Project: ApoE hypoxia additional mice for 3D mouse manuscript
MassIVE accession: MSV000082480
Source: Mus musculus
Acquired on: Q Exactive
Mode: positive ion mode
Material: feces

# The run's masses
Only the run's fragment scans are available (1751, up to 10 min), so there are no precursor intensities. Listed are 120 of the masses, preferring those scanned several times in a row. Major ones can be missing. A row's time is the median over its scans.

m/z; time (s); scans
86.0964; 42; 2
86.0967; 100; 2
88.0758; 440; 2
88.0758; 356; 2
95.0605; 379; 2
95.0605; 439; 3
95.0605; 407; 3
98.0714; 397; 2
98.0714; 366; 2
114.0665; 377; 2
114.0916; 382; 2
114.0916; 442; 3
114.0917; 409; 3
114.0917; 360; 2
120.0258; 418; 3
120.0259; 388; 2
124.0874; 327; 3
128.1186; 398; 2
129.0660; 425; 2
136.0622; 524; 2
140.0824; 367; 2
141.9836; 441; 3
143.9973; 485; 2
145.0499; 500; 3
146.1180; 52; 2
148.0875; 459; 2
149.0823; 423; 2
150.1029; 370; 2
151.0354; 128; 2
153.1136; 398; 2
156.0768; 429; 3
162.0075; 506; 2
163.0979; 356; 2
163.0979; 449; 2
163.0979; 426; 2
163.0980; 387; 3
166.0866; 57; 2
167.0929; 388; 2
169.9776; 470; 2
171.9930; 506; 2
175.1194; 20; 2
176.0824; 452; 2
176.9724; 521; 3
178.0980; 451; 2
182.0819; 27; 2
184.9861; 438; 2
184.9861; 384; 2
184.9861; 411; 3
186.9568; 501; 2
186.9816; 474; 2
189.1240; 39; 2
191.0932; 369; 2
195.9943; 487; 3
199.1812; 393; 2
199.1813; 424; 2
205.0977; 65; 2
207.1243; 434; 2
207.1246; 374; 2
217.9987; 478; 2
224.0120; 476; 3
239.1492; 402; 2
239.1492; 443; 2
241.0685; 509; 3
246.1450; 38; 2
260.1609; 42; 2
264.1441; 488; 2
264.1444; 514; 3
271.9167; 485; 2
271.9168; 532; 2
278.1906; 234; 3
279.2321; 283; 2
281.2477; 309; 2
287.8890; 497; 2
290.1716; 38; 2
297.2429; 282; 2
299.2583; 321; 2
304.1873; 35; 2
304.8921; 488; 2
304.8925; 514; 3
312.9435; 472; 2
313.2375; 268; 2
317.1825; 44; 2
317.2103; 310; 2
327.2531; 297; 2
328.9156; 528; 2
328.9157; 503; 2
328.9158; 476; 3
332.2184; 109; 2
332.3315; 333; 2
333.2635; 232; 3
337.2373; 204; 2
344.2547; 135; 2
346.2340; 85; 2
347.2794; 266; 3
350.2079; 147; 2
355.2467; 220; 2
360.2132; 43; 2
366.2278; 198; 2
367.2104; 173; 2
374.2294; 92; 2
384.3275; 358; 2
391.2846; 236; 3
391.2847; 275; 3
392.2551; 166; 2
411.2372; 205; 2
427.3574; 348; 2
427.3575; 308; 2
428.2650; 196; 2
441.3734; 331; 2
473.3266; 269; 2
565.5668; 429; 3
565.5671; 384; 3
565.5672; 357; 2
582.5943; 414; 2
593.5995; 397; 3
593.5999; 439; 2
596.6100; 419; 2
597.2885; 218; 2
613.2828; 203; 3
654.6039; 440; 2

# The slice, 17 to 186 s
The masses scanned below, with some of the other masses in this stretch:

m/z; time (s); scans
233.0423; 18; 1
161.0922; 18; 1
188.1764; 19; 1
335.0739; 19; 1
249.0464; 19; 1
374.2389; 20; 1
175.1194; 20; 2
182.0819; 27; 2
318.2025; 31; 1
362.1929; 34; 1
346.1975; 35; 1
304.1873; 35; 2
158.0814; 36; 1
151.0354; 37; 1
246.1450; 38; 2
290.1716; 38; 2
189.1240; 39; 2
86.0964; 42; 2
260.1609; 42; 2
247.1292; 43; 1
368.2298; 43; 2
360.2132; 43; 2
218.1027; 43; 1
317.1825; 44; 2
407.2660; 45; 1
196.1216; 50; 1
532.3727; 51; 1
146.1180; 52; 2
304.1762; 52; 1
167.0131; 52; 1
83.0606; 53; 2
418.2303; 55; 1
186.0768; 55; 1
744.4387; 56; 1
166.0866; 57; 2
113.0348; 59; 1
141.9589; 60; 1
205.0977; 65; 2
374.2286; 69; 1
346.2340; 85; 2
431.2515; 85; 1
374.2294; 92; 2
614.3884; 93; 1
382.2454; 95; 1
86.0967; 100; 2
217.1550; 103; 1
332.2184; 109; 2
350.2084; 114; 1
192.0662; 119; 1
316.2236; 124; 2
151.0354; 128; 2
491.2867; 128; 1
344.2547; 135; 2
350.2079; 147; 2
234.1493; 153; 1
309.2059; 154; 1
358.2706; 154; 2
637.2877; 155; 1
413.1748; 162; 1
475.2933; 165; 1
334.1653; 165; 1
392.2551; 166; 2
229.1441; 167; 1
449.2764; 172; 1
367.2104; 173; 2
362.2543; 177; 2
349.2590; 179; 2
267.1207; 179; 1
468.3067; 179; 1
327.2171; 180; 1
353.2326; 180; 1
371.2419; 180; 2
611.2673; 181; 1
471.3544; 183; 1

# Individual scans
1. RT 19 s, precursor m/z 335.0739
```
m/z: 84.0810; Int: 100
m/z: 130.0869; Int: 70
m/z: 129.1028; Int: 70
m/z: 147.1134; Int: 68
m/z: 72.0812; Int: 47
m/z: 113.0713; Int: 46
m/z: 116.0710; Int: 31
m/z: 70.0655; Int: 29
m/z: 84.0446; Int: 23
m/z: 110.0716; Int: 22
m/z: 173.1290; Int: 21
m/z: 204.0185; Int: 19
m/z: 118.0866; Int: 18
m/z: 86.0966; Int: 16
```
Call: Small ions: 147.1134 C6H15N2O2+, 130.0869 C6H12NO2+, 129.1028 C6H13N2O+, 118.0866 C5H12NO2+, 116.0710 C5H10NO2+, 113.0713 C5H9N2O+, 110.0716 C5H8N3+, 86.0966 C5H12N+, 84.0810 C5H10N+, 84.0446 C4H6NO+, 72.0812 C4H10N+, 70.0655 C4H8N+. Possible markers: 110.0716 (histidine immonium), 86.0966 (leucine or isoleucine immonium), 84.0810 (lysine or pipecolate immonium).

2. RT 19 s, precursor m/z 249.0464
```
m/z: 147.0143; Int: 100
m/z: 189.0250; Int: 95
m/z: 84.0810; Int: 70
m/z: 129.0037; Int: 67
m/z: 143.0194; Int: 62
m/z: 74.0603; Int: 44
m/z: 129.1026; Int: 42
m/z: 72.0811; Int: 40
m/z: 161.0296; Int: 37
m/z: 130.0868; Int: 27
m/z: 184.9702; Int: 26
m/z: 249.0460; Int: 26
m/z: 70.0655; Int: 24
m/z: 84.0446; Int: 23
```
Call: Mass differences fit C2H4O2 to 189.0250.

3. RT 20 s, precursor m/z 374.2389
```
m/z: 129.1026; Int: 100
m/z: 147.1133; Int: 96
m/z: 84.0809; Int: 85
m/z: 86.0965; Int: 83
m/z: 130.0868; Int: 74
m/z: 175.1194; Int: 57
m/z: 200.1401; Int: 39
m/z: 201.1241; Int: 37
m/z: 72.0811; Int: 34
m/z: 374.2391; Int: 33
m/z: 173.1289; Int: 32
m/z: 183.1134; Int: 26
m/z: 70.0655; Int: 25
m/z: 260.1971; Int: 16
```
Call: [M+H]+ of C16H31N5O5; a weak lead is asparagylleucyllysine, CC(C)CC(NC(=O)C(N)CC(N)=O)C(=O)NC(CCCCN)C(=O)O or something close to it.
Annotated peaks:
- 374.2391: C16H32N5O5+ (precursor)
- 260.1971: C12H26N3O3+
- 201.1241: C9H17N2O3+
- 200.1401: C9H18N3O2+
- 183.1134: C9H15N2O2+
- 175.1194: C6H15N4O2+
- 173.1289: C8H17N2O2+
- 147.1133: C6H15N2O2+
- 130.0868: C6H12NO2+
- 129.1026: C6H13N2O+
- 86.0965: C5H12N+
- 84.0809: C5H10N+
- 72.0811: C4H10N+
- 70.0655: C4H8N+
Candidates for C16H31N5O5 [M+H]+, with the chance of each:
- asparagylleucyllysine, CC(C)CC(NC(=O)C(N)CC(N)=O)C(=O)NC(CCCCN)C(=O)O, p=0.21
- asparagylisoleucyllysine, CCC(C)C(NC(=O)C(N)CC(N)=O)C(=O)NC(CCCCN)C(=O)O, p=0.07
- other, p=0.72

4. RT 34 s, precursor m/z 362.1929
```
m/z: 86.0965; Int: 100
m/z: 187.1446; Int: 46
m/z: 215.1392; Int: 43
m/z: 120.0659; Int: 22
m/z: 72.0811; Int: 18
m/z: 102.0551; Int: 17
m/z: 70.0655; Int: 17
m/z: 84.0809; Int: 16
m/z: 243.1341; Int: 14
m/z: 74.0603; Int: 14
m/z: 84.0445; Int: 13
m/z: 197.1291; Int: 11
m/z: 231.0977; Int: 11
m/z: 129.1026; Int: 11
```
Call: Ion C15H28N3O7+, likely [M+H]+ of C15H27N3O7; structure open.
Annotated peaks:
- 243.1341: C11H19N2O4+
- 231.0977: C9H15N2O5+
- 215.1392: C10H19N2O3+
- 197.1291: C10H17N2O2+
- 187.1446: C9H19N2O2+
- 129.1026: C6H13N2O+
- 120.0659: C4H10NO3+
- 102.0551: C4H8NO2+
- 86.0965: C5H12N+
- 84.0809: C5H10N+
- 84.0445: C4H6NO+
- 74.0603: C3H8NO+
- 72.0811: C4H10N+
- 70.0655: C4H8N+
Candidates for C15H27N3O7 [M+H]+, with the chance of each:
- Leu-Glu-Thr, CC(C)CC(N)C(=O)NC(CCC(=O)O)C(=O)NC(C(=O)O)C(C)O, p=0.09
- Ile-Glu-Thr, CCC(C)C(N)C(=O)NC(CCC(=O)O)C(=O)NC(C(=O)O)C(C)O, p=0.05
- Leu-Thr-Glu, CC(C)CC(N)C(=O)NC(C(=O)NC(CCC(=O)O)C(=O)O)C(C)O, p=0.04
- other, p=0.82

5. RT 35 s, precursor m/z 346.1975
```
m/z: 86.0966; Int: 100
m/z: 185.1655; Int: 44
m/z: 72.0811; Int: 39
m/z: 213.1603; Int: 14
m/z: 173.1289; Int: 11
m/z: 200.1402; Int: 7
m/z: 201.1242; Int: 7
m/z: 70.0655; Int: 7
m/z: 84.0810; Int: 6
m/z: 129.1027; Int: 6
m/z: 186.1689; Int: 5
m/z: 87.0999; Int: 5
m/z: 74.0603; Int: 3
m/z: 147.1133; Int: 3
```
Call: Ion C15H28N3O6+, likely [M+H]+ of C15H27N3O6; structure open.
Annotated peaks:
- 213.1603: C11H21N2O2+
- 201.1242: C9H17N2O3+
- 200.1402: C9H18N3O2+
- 185.1655: C10H21N2O+
- 173.1289: C8H17N2O2+
- 129.1027: C6H13N2O+
- 86.0966: C5H12N+
- 84.0810: C5H10N+
- 72.0811: C4H10N+
- 70.0655: C4H8N+
Candidates for C15H27N3O6 [M+H]+, with the chance of each:
- Val-Leu-Asp, CC(C)CC(NC(=O)C(N)C(C)C)C(=O)NC(CC(=O)O)C(=O)O, p=0.11
- Val-Ile-Asp, CCC(C)C(NC(=O)C(N)C(C)C)C(=O)NC(CC(=O)O)C(=O)O, p=0.05
- Leu-Val-Asp, CC(C)CC(N)C(=O)NC(C(=O)NC(CC(=O)O)C(=O)O)C(C)C, p=0.03
- other, p=0.81

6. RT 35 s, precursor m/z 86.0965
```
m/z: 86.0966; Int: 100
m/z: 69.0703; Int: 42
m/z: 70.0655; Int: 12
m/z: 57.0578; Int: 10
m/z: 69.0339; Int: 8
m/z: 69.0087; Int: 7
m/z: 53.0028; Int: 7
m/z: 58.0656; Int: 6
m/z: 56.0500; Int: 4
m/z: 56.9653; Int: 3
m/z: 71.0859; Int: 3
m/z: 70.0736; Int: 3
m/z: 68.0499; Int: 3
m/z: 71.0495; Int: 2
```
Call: Ion C5H12N+, likely [M+H]+ of C5H11N; structure open.
Annotated peaks:
- 86.0966: C5H12N+ (precursor)
- 70.0655: C4H8N+
- 69.0703: C5H9+
- 58.0656: C3H8N+
- 56.0500: C3H6N+
Candidates for C5H11N [M+H]+, with the chance of each:
- Piperidine, C1CCNCC1, p=0.33
- pentan-2-imine, CCCC(C)=N, p=0.09
- other, p=0.58

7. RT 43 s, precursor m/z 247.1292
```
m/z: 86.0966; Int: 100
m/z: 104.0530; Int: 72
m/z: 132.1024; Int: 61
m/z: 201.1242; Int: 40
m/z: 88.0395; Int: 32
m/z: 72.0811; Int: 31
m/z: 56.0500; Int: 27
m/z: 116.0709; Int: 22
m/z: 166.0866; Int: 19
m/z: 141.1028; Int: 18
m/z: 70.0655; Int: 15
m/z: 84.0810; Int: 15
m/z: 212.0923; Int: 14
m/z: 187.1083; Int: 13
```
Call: [M+H]+ of C10H18N2O5; a weak lead is Asp-Ile, CCC(C)C(NC(=O)C(N)CC(=O)O)C(=O)O or something close to it.
Annotated peaks:
- 212.0923: C10H14NO4+
- 201.1242: C9H17N2O3+
- 187.1083: C8H15N2O3+
- 166.0866: C9H12NO2+
- 141.1028: C7H13N2O+
- 132.1024: C6H14NO2+
- 116.0709: C5H10NO2+
- 88.0395: C3H6NO2+
- 86.0966: C5H12N+
- 84.0810: C5H10N+
- 72.0811: C4H10N+
- 70.0655: C4H8N+
- 56.0500: C3H6N+

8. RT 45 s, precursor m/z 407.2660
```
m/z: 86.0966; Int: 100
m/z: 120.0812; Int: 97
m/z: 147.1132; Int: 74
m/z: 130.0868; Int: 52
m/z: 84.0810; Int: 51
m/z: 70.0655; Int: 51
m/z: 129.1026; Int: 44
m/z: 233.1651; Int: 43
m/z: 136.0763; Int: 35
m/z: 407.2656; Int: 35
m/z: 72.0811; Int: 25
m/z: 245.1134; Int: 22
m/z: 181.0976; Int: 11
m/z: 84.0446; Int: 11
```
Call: Ion C21H35N4O4+, likely [M+H]+ of C21H34N4O4; structure open. Likely class: Polypeptides.
Annotated peaks:
- 407.2656: C21H35N4O4+ (precursor)
- 233.1651: C14H21N2O+
- 181.0976: C9H13N2O2+
- 147.1132: C6H15N2O2+
- 136.0763: C8H10NO+
- 130.0868: C6H12NO2+
- 129.1026: C6H13N2O+
- 120.0812: C8H10N+
- 86.0966: C5H12N+
- 84.0810: C5H10N+
- 84.0446: C4H6NO+
- 72.0811: C4H10N+
- 70.0655: C4H8N+
Candidates for C21H34N4O4 [M+H]+, with the chance of each:
- phenylalanylleucyllysine, CC(C)CC(NC(=O)C(N)Cc1ccccc1)C(=O)NC(CCCCN)C(=O)O, p=0.19
- FIK, CCC(C)C(NC(=O)C(N)Cc1ccccc1)C(=O)NC(CCCCN)C(=O)O, p=0.13
- leucylphenylalanyllysine, CC(C)CC(N)C(=O)NC(Cc1ccccc1)C(=O)NC(CCCCN)C(=O)O, p=0.03
- other, p=0.65

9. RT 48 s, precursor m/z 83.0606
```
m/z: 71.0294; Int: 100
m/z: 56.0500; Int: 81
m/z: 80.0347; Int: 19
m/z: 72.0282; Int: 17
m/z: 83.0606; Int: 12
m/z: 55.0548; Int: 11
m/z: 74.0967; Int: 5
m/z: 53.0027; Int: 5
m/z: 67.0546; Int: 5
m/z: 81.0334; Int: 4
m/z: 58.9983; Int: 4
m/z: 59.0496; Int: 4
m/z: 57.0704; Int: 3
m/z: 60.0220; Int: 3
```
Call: The ion is C4H7N2+. This scan alone may not settle the call. Some main peaks are unassigned, so the spectrum may be mixed.

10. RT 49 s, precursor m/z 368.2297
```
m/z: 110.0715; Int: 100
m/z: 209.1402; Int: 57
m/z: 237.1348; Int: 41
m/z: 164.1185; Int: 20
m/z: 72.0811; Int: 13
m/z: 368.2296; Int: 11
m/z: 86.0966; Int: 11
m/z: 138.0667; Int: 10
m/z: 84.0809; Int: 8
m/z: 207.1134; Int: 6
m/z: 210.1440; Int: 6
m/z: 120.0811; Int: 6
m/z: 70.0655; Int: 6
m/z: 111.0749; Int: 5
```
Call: Ion C17H30N5O4+, likely [M+H]+ of C17H29N5O4; structure open.
Annotated peaks:
- 368.2296: C17H30N5O4+ (precursor)
- 237.1348: C11H17N4O2+
- 209.1402: C10H17N4O+
- 207.1134: C11H15N2O2+
- 164.1185: C9H14N3+
- 138.0667: C6H8N3O+
- 120.0811: C8H10N+
- 110.0715: C5H8N3+
- 86.0966: C5H12N+
- 84.0809: C5H10N+
- 72.0811: C4H10N+
- 70.0655: C4H8N+
Candidates for C17H29N5O4 [M+H]+, with the chance of each:
- CCC(C)C(NC(=O)C(NC(=O)C(N)Cc1cnc[nH]1)C(C)C)C(=O)O, p=0.17
- CC(C)CC(NC(=O)C(NC(=O)C(N)Cc1cnc[nH]1)C(C)C)C(=O)O, p=0.06
- other, p=0.77

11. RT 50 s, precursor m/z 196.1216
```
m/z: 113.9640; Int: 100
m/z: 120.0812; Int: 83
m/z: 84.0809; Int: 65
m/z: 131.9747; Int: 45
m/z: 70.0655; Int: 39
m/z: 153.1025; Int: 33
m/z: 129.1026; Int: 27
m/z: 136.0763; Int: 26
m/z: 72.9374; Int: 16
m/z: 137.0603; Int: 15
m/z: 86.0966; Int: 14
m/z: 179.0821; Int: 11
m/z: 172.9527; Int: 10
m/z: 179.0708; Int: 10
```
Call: Small ions: 153.1025 C8H13N2O+, 137.0603 C8H9O2+, 136.0763 C8H10NO+, 129.1026 C6H13N2O+, 120.0812 C8H10N+, 86.0966 C5H12N+. Possible markers: 136.0763 (tyrosine immonium), 120.0812 (phenylalanine immonium).

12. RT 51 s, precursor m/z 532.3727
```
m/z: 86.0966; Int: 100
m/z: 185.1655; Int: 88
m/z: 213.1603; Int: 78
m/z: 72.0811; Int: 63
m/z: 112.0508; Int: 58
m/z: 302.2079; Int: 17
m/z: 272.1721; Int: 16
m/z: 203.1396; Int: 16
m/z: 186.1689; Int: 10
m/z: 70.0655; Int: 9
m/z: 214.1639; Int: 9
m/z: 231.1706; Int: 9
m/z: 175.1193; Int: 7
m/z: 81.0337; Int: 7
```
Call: Small ions: 112.0508 C4H6N3O+, 86.0966 C5H12N+, 81.0337 C5H5O+, 72.0811 C4H10N+, 70.0655 C4H8N+. Possible markers: 86.0966 (leucine or isoleucine immonium). Ranked ion formulas (unconfirmed): C28H51N3NaO5+ 0.10.

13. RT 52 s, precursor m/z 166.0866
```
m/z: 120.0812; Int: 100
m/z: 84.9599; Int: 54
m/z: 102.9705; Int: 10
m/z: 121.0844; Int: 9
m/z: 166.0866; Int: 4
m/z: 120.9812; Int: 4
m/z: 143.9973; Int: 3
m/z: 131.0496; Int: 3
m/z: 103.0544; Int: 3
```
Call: [M+H]+ of C9H11NO2, probably Phenylalanine, NC(Cc1ccccc1)C(=O)O.
Annotated peaks:
- 166.0866: C9H12NO2+ (precursor)
- 120.0812: C8H10N+ phenylalanine immonium
Candidates for C9H11NO2 [M+H]+, with the chance of each:
- Phenylalanine, NC(Cc1ccccc1)C(=O)O, p=0.83
- other, p=0.17

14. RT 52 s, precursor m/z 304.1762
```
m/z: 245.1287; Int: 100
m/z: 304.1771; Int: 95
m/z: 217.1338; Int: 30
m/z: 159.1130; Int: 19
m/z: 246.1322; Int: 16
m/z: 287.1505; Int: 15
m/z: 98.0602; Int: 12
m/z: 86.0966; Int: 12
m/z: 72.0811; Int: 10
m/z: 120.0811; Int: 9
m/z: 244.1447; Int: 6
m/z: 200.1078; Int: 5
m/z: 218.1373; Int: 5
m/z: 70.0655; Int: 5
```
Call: [M+H]+ of C15H21N5O2; probably N=C(N)NCCCC1NC(=O)C(Cc2ccccc2)NC1=O or a near isomer.
Annotated peaks:
- 304.1771: C15H22N5O2+ (precursor)
- 287.1505: C15H19N4O2+
- 245.1287: C14H17N2O2+
- 244.1447: C14H18N3O+
- 217.1338: C13H17N2O+
- 200.1078: C13H14NO+
- 159.1130: C7H15N2O2+
- 120.0811: C8H10N+
- 98.0602: C5H8NO+
- 86.0966: C5H12N+
- 72.0811: C4H10N+
- 70.0655: C4H8N+

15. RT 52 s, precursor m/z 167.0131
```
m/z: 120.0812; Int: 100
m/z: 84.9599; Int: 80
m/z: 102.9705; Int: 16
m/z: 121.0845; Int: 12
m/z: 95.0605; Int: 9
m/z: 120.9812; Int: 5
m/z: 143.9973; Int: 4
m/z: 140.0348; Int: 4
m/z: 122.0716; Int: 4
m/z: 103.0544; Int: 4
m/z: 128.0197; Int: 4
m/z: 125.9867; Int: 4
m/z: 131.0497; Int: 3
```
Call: Likely calcium adduct ion: CaC5H7N2O2+.

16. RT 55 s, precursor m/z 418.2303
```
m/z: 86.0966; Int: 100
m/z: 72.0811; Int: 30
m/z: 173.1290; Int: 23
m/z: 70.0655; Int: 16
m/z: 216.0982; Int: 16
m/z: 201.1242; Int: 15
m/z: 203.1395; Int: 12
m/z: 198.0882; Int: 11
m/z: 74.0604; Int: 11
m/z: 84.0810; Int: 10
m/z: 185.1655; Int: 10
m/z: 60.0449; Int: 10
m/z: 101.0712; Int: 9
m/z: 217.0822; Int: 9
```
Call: Ion C17H32N5O7+, likely [M+H]+ of C17H31N5O7; structure open. Likely class: Polypeptides. This scan alone may not settle the call.
Annotated peaks:
- 217.0822: C8H13N2O5+
- 216.0982: C8H14N3O4+
- 203.1395: C9H19N2O3+
- 201.1242: C9H17N2O3+
- 198.0882: C8H12N3O3+
- 185.1655: C10H21N2O+
- 173.1290: C8H17N2O2+
- 101.0712: C4H9N2O+
- 86.0966: C5H12N+
- 84.0810: C5H10N+
- 74.0604: C3H8NO+
- 72.0811: C4H10N+
- 70.0655: C4H8N+
- 60.0449: C2H6NO+
Candidates for C17H31N5O7 [M+H]+, with the chance of each:
- CC(C)CC(NC(=O)C(N)C(C)O)C(=O)NC(CC(N)=O)C(=O)NC(C)C(=O)O (in silico), p=0.08
- CCC(C)C(NC(=O)C(N)C(C)O)C(=O)NC(CC(N)=O)C(=O)NC(C)C(=O)O (in silico), p=0.03
- other, p=0.89

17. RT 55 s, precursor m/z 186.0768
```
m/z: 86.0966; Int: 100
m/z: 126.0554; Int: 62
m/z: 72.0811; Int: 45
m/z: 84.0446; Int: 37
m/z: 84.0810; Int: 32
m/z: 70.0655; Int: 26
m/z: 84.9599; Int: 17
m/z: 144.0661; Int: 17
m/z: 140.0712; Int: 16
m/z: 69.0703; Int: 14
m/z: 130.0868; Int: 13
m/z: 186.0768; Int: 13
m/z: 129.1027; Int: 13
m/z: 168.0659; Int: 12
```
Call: Ion C8H12NO4+, likely [M+H]+ of C8H11NO4; structure open.
Annotated peaks:
- 186.0768: C8H12NO4+ (precursor)
- 168.0659: C8H10NO3+
- 144.0661: C6H10NO3+
- 140.0712: C7H10NO2+
- 130.0868: C6H12NO2+
- 126.0554: C6H8NO2+
- 86.0966: C5H12N+
- 84.0810: C5H10N+
- 84.0446: C4H6NO+
- 72.0811: C4H10N+
- 70.0655: C4H8N+
- 69.0703: C5H9+

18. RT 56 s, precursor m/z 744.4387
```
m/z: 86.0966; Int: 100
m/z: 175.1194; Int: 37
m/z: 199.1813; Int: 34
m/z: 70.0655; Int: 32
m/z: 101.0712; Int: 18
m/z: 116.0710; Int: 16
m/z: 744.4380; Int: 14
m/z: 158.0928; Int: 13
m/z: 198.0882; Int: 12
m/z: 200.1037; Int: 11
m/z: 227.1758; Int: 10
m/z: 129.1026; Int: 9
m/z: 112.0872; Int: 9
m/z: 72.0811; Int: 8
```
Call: Small ions: 158.0928 C6H12N3O2+, 129.1026 C6H13N2O+, 116.0710 C5H10NO2+, 112.0872 C5H10N3+, 101.0712 C4H9N2O+, 86.0966 C5H12N+, 72.0811 C4H10N+, 70.0655 C4H8N+. Possible markers: 86.0966 (leucine or isoleucine immonium), 70.0655 (proline immonium).

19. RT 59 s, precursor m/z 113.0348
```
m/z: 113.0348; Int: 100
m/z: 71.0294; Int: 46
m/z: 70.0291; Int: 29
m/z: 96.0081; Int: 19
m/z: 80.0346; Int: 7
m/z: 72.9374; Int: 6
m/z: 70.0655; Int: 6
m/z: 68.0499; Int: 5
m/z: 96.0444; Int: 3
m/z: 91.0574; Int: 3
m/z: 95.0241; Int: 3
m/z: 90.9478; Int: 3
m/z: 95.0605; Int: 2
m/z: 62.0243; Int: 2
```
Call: The ion is C4H5N2O2+.

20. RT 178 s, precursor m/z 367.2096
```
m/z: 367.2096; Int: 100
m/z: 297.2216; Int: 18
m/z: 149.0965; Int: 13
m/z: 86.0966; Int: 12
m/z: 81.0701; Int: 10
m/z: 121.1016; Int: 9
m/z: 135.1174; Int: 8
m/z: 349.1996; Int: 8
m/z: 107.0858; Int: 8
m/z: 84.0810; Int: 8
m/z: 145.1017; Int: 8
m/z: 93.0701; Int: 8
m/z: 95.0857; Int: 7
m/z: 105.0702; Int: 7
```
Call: Mass differences fit H2O to 349.1996. Small ions: 149.0965 C10H13O+, 145.1017 C11H13+, 135.1174 C10H15+, 121.1016 C9H13+, 107.0858 C8H11+, 105.0702 C8H9+, 95.0857 C7H11+, 93.0701 C7H9+, 86.0966 C5H12N+, 84.0810 C5H10N+, 81.0701 C6H9+. Possible markers: 86.0966 (leucine or isoleucine immonium), 84.0810 (lysine or pipecolate immonium).

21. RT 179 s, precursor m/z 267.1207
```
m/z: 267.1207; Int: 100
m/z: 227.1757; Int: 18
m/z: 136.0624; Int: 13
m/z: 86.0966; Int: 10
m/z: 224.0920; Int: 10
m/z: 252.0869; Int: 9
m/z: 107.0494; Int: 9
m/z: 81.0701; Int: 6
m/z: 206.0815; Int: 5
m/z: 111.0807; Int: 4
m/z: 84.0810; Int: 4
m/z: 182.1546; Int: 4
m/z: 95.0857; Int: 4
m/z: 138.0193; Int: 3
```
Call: Small ions: 136.0624 C5H6N5+, 111.0807 C7H11O+, 95.0857 C7H11+, 86.0966 C5H12N+, 84.0810 C5H10N+, 81.0701 C6H9+. Possible markers: 136.0624 (protonated adenine), 86.0966 (leucine or isoleucine immonium), 84.0810 (lysine or pipecolate immonium).

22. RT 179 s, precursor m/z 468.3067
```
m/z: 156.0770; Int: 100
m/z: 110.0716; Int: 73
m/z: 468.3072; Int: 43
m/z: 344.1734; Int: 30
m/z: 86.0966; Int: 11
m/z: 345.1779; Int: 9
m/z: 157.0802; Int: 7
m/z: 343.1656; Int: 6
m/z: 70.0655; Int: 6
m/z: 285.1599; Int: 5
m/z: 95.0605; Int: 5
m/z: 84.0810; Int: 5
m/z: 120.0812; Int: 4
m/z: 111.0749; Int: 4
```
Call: Ion C24H42N3O6+, likely [M+H]+ of C24H41N3O6; structure open. This scan alone may not settle the call.
Annotated peaks:
- 468.3072: C24H42N3O6+ (precursor)
- 156.0770: C6H10N3O2+
- 120.0812: C8H10N+
- 110.0716: C5H8N3+
- 95.0605: C5H7N2+
- 86.0966: C5H12N+
- 84.0810: C5H10N+
- 70.0655: C4H8N+

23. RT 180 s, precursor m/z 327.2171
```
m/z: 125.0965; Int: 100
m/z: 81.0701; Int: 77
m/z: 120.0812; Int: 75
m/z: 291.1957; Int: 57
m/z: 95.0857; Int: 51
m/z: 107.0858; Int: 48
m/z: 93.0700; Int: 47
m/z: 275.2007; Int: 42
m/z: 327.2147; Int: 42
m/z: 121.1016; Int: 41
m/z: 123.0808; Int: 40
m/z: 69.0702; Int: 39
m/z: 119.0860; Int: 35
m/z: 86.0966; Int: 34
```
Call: Mass differences fit 2 H2O to 291.1957. Small ions: 125.0965 C8H13O+, 123.0808 C8H11O+, 121.1016 C9H13+, 120.0812 C8H10N+, 119.0860 C9H11+, 107.0858 C8H11+, 95.0857 C7H11+, 93.0700 C7H9+, 86.0966 C5H12N+, 81.0701 C6H9+, 69.0702 C5H9+. Possible markers: 120.0812 (phenylalanine immonium), 86.0966 (leucine or isoleucine immonium).

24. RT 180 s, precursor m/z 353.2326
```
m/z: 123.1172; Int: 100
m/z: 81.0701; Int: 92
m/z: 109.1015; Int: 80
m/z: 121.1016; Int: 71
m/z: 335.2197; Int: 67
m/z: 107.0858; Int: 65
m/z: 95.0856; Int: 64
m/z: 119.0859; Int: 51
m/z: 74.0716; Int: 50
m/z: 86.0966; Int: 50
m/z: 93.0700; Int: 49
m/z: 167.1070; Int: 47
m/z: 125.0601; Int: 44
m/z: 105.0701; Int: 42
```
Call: Small ions: 125.0601 C7H9O2+, 123.1172 C9H15+, 121.1016 C9H13+, 119.0859 C9H11+, 109.1015 C8H13+, 107.0858 C8H11+, 105.0701 C8H9+, 95.0856 C7H11+, 93.0700 C7H9+, 86.0966 C5H12N+, 81.0701 C6H9+, 74.0716 C2H8N3+. Possible markers: 86.0966 (leucine or isoleucine immonium).

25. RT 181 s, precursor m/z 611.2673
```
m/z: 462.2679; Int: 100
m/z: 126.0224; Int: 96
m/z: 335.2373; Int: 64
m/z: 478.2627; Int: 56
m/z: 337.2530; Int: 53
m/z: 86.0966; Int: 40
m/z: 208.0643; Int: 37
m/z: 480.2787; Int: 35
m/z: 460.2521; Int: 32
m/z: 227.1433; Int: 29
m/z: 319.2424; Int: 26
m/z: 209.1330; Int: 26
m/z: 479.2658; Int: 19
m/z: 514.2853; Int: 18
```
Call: Ion C26H47N2O10S2+, likely [M+NH4]+ of C26H43NO10S2; structure open.
Annotated peaks:
- 514.2853: C26H44NO7S+
- 227.1433: C16H19O+
- 208.0643: C7H14NO4S+
- 126.0224: C2H8NO3S+
- 86.0966: C5H12N+

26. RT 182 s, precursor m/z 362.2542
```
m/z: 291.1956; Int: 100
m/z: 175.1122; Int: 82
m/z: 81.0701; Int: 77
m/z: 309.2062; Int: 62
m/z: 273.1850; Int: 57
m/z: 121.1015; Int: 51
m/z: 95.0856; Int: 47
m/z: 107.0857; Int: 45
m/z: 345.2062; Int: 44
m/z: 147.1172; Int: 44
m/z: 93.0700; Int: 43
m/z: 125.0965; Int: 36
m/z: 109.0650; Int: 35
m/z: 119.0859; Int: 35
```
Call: Ion C18H36NO6+, likely [M+NH4]+ of C18H32O6; structure open.
Annotated peaks:
- 309.2062: C18H29O4+
- 291.1956: C18H27O3+
- 273.1850: C18H25O2+
- 175.1122: C12H15O+
- 147.1172: C11H15+
- 125.0965: C8H13O+
- 121.1015: C9H13+
- 119.0859: C9H11+
- 109.0650: C7H9O+
- 107.0857: C8H11+
- 95.0856: C7H11+
- 93.0700: C7H9+
- 81.0701: C6H9+
Candidates for C18H32O6 [M+NH4]+, with the chance of each:
- delta14-10-PhytoF, CCC(O)C=CC1OC(C(O)CCCCCCCC(=O)O)CC1O, p=0.13
- delta14-9-PhytoF, CCC(O)C=CC(O)C1CC(O)C(CCCCCCCC(=O)O)O1, p=0.09
- delta10-13-PhytoF, CCC1OC(C(O)C=CC(O)CCCCCCCC(=O)O)CC1O, p=0.04
- FA 18:2+4O, CCC(O)C1CC(O)C(C=CC(O)CCCCCCCC(=O)O)O1, p=0.04
- other, p=0.70

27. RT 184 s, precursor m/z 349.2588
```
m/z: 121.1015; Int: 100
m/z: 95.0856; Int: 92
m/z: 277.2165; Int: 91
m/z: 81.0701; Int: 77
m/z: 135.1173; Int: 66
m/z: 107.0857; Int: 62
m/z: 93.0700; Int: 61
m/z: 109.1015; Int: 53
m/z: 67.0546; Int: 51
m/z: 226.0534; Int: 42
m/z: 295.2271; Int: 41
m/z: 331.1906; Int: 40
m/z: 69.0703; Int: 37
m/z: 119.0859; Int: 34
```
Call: Mass differences fit 3 H2O to 295.2271. Small ions: 135.1173 C10H15+, 121.1015 C9H13+, 119.0859 C9H11+, 109.1015 C8H13+, 107.0857 C8H11+, 95.0856 C7H11+, 93.0700 C7H9+, 81.0701 C6H9+, 69.0703 C5H9+, 67.0546 C5H7+.

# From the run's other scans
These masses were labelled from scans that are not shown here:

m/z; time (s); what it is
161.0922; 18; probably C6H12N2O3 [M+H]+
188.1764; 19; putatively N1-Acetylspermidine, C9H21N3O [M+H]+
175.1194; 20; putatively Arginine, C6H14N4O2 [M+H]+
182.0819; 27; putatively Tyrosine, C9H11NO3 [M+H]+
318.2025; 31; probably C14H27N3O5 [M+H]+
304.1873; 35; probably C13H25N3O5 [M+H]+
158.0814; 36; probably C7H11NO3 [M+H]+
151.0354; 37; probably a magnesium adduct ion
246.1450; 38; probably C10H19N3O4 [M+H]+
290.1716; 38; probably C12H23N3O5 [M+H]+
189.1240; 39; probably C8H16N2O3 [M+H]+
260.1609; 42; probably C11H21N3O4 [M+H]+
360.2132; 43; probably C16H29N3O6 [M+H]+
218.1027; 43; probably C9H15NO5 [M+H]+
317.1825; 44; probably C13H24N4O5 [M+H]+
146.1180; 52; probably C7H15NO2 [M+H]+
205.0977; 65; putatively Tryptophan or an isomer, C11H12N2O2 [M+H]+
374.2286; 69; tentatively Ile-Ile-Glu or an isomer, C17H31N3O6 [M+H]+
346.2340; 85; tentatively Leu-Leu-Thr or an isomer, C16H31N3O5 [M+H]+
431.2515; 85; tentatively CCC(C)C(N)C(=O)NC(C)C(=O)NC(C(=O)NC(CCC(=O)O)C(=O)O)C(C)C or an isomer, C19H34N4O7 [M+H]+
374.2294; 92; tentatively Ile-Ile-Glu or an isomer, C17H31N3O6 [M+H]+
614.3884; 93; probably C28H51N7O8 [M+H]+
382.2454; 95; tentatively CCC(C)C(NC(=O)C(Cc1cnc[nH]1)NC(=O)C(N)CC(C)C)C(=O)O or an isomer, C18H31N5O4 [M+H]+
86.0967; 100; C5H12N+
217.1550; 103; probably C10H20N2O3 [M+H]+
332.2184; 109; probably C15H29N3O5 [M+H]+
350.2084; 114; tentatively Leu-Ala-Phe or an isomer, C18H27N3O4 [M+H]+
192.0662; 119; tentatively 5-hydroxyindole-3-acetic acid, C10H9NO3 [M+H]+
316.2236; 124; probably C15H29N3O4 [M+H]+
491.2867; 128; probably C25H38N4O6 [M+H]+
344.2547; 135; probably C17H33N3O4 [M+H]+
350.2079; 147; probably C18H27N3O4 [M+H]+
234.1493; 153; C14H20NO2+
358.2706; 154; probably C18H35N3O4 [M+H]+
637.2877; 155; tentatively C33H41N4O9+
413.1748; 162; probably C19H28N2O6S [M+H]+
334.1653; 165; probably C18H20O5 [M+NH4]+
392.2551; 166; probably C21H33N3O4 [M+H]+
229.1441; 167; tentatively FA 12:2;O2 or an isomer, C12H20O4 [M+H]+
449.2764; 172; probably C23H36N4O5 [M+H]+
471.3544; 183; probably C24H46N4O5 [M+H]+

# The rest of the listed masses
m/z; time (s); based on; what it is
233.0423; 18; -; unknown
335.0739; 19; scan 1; unknown
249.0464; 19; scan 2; unknown
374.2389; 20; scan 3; tentatively asparagylleucyllysine or an isomer, C16H31N5O5 [M+H]+
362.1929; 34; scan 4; probably C15H27N3O7 [M+H]+
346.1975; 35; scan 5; probably C15H27N3O6 [M+H]+
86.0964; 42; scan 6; probably C5H11N [M+H]+
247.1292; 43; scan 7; tentatively Asp-Ile or an isomer, C10H18N2O5 [M+H]+
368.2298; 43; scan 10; probably C17H29N5O4 [M+H]+
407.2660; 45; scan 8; probably C21H34N4O4 [M+H]+
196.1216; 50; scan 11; unknown
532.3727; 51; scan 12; unknown
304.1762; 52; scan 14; likely N=C(N)NCCCC1NC(=O)C(Cc2ccccc2)NC1=O or an isomer, C15H21N5O2 [M+H]+
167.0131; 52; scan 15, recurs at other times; probably a calcium adduct ion (perhaps background, or a peak's tail)
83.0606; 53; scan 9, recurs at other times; probably C4H7N2+ (the spectrum may be mixed) (perhaps background, or a peak's tail)
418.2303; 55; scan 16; probably C17H31N5O7 [M+H]+
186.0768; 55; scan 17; probably C8H11NO4 [M+H]+
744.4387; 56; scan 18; unknown
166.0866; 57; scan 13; likely Phenylalanine, C9H11NO2 [M+H]+
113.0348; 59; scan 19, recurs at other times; probably C4H5N2O2+ (perhaps background, or a peak's tail)
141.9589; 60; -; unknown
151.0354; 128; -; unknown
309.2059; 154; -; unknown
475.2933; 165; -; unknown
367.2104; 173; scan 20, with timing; probably [M+Na]+ of the molecule that gives 362.2543 (C18H32O6)
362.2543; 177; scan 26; probably C18H32O6 [M+NH4]+
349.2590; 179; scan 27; unknown
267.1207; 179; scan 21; unknown
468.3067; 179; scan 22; probably C24H41N3O6 [M+H]+
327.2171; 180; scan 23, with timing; probably [M+H-H2O]+ of the molecule that gives 362.2543 (C18H32O6)
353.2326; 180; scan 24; unknown
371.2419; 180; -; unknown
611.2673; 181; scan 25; probably C26H43NO10S2 [M+NH4]+

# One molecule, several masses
- At 177 s, 3 masses probably come from one molecule, C18H32O6: 362.2543 [M+NH4]+, 367.2104 [M+Na]+ and 327.2171 [M+H-H2O]+.